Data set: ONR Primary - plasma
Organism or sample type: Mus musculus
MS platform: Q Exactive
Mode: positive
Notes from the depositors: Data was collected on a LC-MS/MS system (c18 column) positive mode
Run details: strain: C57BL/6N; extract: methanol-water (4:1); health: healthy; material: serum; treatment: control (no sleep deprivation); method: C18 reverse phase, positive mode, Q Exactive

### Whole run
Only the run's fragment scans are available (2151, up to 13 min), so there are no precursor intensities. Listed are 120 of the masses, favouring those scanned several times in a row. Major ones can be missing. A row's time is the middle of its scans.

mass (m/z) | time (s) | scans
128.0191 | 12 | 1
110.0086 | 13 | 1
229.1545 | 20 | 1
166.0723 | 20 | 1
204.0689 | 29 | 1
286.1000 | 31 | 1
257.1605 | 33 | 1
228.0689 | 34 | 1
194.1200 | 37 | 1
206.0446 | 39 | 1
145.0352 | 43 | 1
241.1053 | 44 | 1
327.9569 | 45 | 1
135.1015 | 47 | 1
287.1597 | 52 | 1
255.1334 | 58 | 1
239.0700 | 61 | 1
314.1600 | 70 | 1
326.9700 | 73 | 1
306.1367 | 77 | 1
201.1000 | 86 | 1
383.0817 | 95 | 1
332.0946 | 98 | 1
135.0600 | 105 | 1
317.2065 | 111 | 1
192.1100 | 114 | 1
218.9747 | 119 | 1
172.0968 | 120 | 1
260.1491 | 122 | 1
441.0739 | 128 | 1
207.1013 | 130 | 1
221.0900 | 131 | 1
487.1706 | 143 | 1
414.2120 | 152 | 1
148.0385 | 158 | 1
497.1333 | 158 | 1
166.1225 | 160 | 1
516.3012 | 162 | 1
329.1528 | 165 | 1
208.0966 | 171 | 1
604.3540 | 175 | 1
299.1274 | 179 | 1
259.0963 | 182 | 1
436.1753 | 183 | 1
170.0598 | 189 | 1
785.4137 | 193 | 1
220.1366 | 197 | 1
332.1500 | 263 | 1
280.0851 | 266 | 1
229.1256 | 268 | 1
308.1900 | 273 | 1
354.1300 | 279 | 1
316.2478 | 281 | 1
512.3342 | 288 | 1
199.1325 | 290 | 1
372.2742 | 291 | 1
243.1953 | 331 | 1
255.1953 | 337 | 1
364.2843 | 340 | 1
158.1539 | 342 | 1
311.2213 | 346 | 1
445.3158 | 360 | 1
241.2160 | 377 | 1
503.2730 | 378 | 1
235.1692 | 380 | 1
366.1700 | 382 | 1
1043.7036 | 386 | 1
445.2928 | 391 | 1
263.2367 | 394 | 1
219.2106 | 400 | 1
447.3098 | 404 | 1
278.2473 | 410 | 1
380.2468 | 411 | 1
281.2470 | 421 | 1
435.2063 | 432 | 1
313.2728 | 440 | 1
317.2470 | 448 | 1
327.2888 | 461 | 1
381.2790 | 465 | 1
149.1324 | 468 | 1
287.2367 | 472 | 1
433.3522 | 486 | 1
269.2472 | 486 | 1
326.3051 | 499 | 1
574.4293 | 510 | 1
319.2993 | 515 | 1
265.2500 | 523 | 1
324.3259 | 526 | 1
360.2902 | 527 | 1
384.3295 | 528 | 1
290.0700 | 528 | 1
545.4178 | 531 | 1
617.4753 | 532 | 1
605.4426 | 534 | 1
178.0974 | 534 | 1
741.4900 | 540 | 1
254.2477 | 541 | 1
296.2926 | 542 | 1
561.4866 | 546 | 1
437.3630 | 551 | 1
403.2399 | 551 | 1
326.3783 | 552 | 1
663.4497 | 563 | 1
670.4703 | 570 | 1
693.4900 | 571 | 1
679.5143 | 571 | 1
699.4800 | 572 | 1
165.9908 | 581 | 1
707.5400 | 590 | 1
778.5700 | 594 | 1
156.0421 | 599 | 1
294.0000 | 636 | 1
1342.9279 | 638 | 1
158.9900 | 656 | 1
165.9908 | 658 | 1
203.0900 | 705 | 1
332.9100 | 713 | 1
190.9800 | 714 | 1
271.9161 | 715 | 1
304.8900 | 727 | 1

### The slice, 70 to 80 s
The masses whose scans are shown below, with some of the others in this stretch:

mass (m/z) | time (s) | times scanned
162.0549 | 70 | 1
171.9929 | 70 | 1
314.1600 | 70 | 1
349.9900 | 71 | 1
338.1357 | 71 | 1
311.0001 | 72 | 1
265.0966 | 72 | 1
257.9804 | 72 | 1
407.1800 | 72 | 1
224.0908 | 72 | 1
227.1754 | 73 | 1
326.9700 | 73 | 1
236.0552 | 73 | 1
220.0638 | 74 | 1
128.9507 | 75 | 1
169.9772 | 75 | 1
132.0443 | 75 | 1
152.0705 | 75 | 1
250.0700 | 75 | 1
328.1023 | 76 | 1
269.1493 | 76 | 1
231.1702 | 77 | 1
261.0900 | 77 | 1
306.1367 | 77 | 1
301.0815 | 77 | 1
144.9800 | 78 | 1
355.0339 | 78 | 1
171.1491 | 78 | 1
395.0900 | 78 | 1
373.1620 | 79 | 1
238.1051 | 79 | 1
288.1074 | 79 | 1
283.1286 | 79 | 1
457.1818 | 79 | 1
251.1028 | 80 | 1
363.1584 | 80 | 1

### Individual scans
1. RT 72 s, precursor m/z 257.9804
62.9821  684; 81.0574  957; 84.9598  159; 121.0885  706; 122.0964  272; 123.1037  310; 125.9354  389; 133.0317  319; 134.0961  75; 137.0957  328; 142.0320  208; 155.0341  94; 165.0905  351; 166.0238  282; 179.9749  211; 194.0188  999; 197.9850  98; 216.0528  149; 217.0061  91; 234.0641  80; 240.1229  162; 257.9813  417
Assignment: Formula: undetermined. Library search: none.

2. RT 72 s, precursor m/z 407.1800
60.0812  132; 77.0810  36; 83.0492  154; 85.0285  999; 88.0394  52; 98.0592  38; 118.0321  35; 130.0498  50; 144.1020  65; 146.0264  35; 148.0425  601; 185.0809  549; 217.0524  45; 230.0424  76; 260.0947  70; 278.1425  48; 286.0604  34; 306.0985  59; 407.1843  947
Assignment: Small ions: 144.1020 C7H14NO2+, 88.0394 C3H6NO2+, 85.0285 C4H5O2+, 83.0492 C5H7O+, 60.0812 C3H10N+. Possible markers: 85.0285 (the acylcarnitine marker). Formula: undetermined. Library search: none.

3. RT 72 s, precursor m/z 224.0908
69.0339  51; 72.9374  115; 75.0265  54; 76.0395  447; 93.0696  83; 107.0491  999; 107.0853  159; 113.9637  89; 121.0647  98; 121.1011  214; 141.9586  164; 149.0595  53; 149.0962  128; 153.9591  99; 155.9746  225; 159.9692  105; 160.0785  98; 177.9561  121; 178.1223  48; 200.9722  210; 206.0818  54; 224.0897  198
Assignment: [M+H]+ of C11H13NO4, probably 2-[3-(4-hydroxyphenyl)propanoylamino]acetic acid, O=C(O)CNC(=O)CCc1ccc(O)cc1.
Structure candidates for C11H13NO4 [M+H]+, most likely first: 2-[3-(4-hydroxyphenyl)propanoylamino]acetic acid, O=C(O)CNC(=O)CCc1ccc(O)cc1 0.70 | none of these 0.30
Peaks: 224.0897 C11H14NO4+ (precursor) | 206.0818 C11H12NO3+ | 149.0962 C10H13O+ | 149.0595 C9H9O2+ (piece *C(=O)CCc1ccc(O)cc1) | 121.1011 C9H13+ | 121.0647 C8H9O+ (piece *CCc1ccc(O)cc1) | 107.0853 C8H11+ | 107.0491 C7H7O+ hydroxybenzyl | 93.0696 C7H9+ | 76.0395 C2H6NO2+ | 69.0339 C4H5O+

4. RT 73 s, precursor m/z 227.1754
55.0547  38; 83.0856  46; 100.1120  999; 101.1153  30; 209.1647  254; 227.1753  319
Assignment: Ion formula C12H23N2O2+; adduct and structure open.
Peaks: 227.1753 C12H23N2O2+ (precursor) | 209.1647 C12H21N2O+ | 100.1120 C6H14N+ | 83.0856 C6H11+

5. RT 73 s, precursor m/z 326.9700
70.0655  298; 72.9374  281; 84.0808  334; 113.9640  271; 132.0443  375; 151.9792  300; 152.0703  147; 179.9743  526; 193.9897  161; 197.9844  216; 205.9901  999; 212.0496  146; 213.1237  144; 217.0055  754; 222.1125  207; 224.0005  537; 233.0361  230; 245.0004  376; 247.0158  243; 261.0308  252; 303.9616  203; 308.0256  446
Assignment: Small ions: 84.0808 C5H10N+, 70.0655 C4H8N+. Possible markers: 84.0808 (lysine or pipecolate immonium), 70.0655 (proline immonium). Formula: undetermined. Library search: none.

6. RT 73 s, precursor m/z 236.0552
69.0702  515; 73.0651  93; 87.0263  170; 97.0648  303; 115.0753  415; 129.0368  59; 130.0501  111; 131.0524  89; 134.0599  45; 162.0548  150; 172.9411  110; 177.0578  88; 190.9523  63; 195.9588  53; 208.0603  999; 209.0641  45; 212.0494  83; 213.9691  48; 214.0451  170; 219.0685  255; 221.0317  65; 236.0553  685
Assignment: C11H10NO5+; most likely C11H9NO5 as [M+H]+. No structure assigned.

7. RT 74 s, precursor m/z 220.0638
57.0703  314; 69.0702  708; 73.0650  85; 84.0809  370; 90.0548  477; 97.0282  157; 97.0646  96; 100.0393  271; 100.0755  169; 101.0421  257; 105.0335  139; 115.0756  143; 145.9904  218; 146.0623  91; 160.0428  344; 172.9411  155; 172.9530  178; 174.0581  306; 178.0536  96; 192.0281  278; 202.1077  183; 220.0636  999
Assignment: C8H14NO4S+; most likely C8H13NO4S as [M+H]+. No structure assigned.
Peaks: 220.0636 C8H14NO4S+ (precursor) | 178.0536 C6H12NO3S+ | 174.0581 C7H12NO2S+ | 160.0428 C6H10NO2S+ | 145.9904 C4H4NO3S+ | 115.0756 C6H11O2+ | 105.0335 C7H5O+ | 101.0421 C5H9S+ | 100.0755 C5H10NO+ | 100.0393 C4H6NO2+ | 97.0646 C6H9O+ | 97.0282 C5H5O2+ | 90.0548 C3H8NO2+ | 84.0809 C5H10N+ | 73.0650 C4H9O+ | 69.0702 C5H9+ | 57.0703 C4H9+

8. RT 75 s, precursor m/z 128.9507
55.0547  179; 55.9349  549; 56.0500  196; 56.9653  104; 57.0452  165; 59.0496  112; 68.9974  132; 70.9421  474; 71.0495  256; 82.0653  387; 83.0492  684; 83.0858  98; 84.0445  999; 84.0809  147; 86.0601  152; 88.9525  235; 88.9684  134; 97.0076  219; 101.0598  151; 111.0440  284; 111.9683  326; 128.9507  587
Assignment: Likely inorganic or metal-containing ion. This scan alone may not settle the call.

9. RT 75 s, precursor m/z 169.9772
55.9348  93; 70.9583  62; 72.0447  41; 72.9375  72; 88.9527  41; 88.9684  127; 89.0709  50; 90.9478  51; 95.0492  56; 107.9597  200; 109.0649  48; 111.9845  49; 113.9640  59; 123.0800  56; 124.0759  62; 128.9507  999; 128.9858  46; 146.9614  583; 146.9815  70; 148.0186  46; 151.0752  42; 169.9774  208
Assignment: Likely inorganic or metal-containing ion.

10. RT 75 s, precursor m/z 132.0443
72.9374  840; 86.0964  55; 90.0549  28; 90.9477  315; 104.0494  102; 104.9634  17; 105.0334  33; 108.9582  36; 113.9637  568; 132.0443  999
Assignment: Neutral losses: CO to 104.0494. Small ions: 104.0494 C7H6N+. Formula: undetermined. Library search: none.

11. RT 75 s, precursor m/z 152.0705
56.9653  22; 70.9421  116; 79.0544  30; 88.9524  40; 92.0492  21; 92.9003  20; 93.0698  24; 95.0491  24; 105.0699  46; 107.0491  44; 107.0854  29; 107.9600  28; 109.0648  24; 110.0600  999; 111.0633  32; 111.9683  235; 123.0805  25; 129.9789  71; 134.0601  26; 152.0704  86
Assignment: [M+H]+ of C8H9NO2, probably Acetaminophen, CC(=O)Nc1ccc(O)cc1.
Structure candidates for C8H9NO2 [M+H]+, most likely first: Acetaminophen, CC(=O)Nc1ccc(O)cc1 0.71 | 2-Acetamidophenol, CC(=O)Nc1ccccc1O 0.05 | none of these 0.24
Peaks: 152.0704 C8H10NO2+ (precursor) | 110.0600 C6H8NO+ | 107.0491 C7H7O+

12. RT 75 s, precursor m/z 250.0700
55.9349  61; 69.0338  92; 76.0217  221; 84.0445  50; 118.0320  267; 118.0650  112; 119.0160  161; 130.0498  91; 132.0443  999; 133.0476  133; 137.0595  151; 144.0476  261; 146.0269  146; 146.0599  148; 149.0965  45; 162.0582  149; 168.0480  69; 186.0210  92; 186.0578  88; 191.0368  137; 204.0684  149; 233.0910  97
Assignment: Small ions: 130.0498 C5H8NO3+, 118.0650 C8H8N+, 84.0445 C4H6NO+, 69.0338 C4H5O+. Tentative formulas, best first: C12H12NO5+ 0.43. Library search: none.

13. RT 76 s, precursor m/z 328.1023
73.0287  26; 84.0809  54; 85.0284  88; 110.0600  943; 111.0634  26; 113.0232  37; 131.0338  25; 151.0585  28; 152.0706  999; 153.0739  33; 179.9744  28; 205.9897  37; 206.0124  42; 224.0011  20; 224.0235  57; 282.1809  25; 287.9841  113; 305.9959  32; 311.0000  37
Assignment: Likely Acetaminophen glucuronide, CC(=O)Nc1ccc(OC2OC(C(=O)O)C(O)C(O)C2O)cc1 or a close isomer (C14H17NO8, [M+H]+).
Peaks: 152.0706 C8H10NO2+ | 110.0600 C6H8NO+ | 85.0284 C4H5O2+ | 84.0809 C5H10N+

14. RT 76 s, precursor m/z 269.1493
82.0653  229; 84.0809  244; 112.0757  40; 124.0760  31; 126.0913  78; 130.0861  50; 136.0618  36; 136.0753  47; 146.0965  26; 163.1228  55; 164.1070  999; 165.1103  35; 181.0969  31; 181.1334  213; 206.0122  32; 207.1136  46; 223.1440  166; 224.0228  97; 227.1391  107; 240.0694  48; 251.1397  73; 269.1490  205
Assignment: C13H21N2O4+; most likely C13H20N2O4 as [M+H]+. No structure assigned.
Structure candidates for C13H20N2O4 [M+H]+, most likely first: C#CCCC(=O)NCCCCC(NC(C)=O)C(=O)O (in silico) 0.13 | CC(=O)NC(CCCCNCc1ccco1)C(=O)O 0.13 | none of these 0.74
Peaks: 269.1490 C13H21N2O4+ (precursor) | 251.1397 C13H19N2O3+ | 227.1391 C11H19N2O3+ | 223.1440 C12H19N2O2+ | 207.1136 C11H15N2O2+ | 181.1334 C10H17N2O+ | 164.1070 C10H14NO+ | 163.1228 C10H15N2+ | 136.0753 C8H10NO+ | 130.0861 C6H12NO2+ | 126.0913 C7H12NO+ | 112.0757 C6H10NO+ | 84.0809 C5H10N+ | 82.0653 C5H8N+

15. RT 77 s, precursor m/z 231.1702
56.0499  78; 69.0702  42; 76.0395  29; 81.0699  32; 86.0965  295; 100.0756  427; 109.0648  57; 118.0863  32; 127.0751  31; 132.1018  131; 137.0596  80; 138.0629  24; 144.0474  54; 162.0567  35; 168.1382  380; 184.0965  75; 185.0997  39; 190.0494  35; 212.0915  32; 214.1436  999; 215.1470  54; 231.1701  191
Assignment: Tentatively 2-(5-aminopentanoylamino)-4-methylpentanoic acid, CC(C)CC(NC(=O)CCCCN)C(=O)O or a related isomer (C11H22N2O3, [M+H]+).
Peaks: 231.1701 C11H23N2O3+ (precursor) | 214.1436 C11H20NO3+ | 168.1382 C10H18NO+ | 132.1018 C6H14NO2+ | 109.0648 C7H9O+ | 100.0756 C5H10NO+ | 86.0965 C5H12N+ | 69.0702 C5H9+ | 56.0499 C3H6N+

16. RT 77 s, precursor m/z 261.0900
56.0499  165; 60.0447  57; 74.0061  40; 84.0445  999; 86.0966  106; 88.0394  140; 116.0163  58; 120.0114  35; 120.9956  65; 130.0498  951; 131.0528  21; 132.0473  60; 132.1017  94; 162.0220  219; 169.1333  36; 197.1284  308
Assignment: Best ion formula, uncertain: C10H17N2O4S+.
Peaks: 197.1284 C10H17N2O2+ | 162.0220 C5H8NO3S+ | 132.1017 C6H14NO2+ | 132.0473 C5H10NOS+ | 130.0498 C5H8NO3+ | 120.9956 C3H5O3S+ | 116.0163 C4H6NOS+ | 88.0394 C3H6NO2+ | 86.0966 C5H12N+ | 84.0445 C4H6NO+ | 74.0061 C2H4NS+ | 60.0447 C2H6NO+ | 56.0499 C3H6N+

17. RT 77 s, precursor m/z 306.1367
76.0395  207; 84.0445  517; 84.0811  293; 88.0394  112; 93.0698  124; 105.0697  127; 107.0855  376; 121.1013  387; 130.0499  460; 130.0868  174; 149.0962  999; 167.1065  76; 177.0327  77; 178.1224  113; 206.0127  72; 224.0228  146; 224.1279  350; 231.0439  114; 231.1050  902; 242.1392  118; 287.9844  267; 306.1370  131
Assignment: Best ion formula, uncertain: C13H24NO5S+.
Peaks: 306.1370 C13H24NO5S+ (precursor) | 242.1392 C12H20NO4+ | 231.1050 C11H19O3S+ | 224.1279 C12H18NO3+ | 206.0127 C6H8NO5S+ | 178.1224 C11H16NO+ | 167.1065 C10H15O2+ | 149.0962 C10H13O+ | 130.0868 C6H12NO2+ | 130.0499 C5H8NO3+ | 121.1013 C9H13+ | 107.0855 C8H11+ | 105.0697 C8H9+ | 93.0698 C7H9+ | 88.0394 C3H6NO2+ | 84.0811 C5H10N+ | 84.0445 C4H6NO+ | 76.0395 C2H6NO2+

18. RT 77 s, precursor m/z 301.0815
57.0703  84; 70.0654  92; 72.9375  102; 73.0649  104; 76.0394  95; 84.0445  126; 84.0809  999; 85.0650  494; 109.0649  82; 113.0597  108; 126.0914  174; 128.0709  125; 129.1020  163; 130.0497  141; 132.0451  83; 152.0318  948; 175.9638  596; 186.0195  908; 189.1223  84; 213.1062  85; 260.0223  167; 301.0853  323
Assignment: Small ions: 130.0497 C5H8NO3+, 128.0709 C6H10NO2+, 126.0914 C7H12NO+, 113.0597 C6H9O2+, 109.0649 C7H9O+, 85.0650 C5H9O+, 84.0809 C5H10N+, 84.0445 C4H6NO+, 76.0394 C2H6NO2+, 73.0649 C4H9O+, 70.0654 C4H8N+, 57.0703 C4H9+. Possible markers: 84.0809 (lysine or pipecolate immonium). Formula: undetermined. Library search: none.

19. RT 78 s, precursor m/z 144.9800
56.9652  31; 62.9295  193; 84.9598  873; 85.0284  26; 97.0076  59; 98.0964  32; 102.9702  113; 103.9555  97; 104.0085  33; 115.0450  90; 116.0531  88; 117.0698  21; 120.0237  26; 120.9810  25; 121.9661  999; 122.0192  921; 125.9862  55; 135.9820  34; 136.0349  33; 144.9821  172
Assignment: Likely inorganic or metal-containing ion.

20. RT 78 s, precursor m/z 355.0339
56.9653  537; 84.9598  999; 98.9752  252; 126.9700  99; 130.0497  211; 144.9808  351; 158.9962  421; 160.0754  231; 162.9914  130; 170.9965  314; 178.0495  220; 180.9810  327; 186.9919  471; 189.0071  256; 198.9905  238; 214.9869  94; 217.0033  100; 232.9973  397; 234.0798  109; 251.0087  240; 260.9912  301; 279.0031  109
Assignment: Probably not a sample metabolite as such: calcium adduct ion, CaC13H15O9+.

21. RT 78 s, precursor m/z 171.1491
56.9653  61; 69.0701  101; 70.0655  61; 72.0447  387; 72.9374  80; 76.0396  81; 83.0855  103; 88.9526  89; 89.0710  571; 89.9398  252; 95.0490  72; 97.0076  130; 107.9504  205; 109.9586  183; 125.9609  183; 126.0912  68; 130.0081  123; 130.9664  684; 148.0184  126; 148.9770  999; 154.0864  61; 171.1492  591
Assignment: Best ion formula, uncertain: C9H19N2O+. Some main peaks are unassigned, so the spectrum may be mixed.

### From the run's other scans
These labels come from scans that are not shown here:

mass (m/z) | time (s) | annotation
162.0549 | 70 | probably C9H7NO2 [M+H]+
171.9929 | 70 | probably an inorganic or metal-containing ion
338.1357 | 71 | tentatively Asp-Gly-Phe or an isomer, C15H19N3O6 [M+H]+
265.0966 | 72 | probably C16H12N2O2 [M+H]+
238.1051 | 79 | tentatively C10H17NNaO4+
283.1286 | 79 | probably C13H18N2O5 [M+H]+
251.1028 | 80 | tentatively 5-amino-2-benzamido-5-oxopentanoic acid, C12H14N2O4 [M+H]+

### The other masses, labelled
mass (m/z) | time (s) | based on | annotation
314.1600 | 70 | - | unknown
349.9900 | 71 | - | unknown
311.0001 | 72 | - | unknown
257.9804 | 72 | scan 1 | unknown
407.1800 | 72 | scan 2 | unknown
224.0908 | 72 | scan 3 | likely 2-[3-(4-hydroxyphenyl)propanoylamino]acetic acid, C11H13NO4 [M+H]+
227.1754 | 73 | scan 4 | C12H23N2O2+
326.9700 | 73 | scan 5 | unknown
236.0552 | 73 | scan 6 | probably C11H9NO5 [M+H]+
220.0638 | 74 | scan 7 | probably C8H13NO4S [M+H]+
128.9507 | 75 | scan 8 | probably an inorganic or metal-containing ion
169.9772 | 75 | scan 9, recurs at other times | probably an inorganic or metal-containing ion (perhaps background, or a peak's tail)
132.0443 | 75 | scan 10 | unknown
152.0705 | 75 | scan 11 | likely Acetaminophen, C8H9NO2 [M+H]+
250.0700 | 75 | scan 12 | unknown
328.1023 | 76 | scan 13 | likely Acetaminophen glucuronide or an isomer, C14H17NO8 [M+H]+
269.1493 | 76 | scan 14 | probably C13H20N2O4 [M+H]+
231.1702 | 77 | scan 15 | tentatively 2-(5-aminopentanoylamino)-4-methylpentanoic acid or an isomer, C11H22N2O3 [M+H]+
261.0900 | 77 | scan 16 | tentatively C10H17N2O4S+
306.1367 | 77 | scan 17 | tentatively C13H24NO5S+
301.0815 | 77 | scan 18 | unknown
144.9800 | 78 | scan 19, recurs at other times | probably an inorganic or metal-containing ion (perhaps background, or a peak's tail)
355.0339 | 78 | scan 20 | probably a calcium adduct ion
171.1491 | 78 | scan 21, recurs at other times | tentatively C9H19N2O+ (the spectrum may be mixed) (perhaps background, or a peak's tail)
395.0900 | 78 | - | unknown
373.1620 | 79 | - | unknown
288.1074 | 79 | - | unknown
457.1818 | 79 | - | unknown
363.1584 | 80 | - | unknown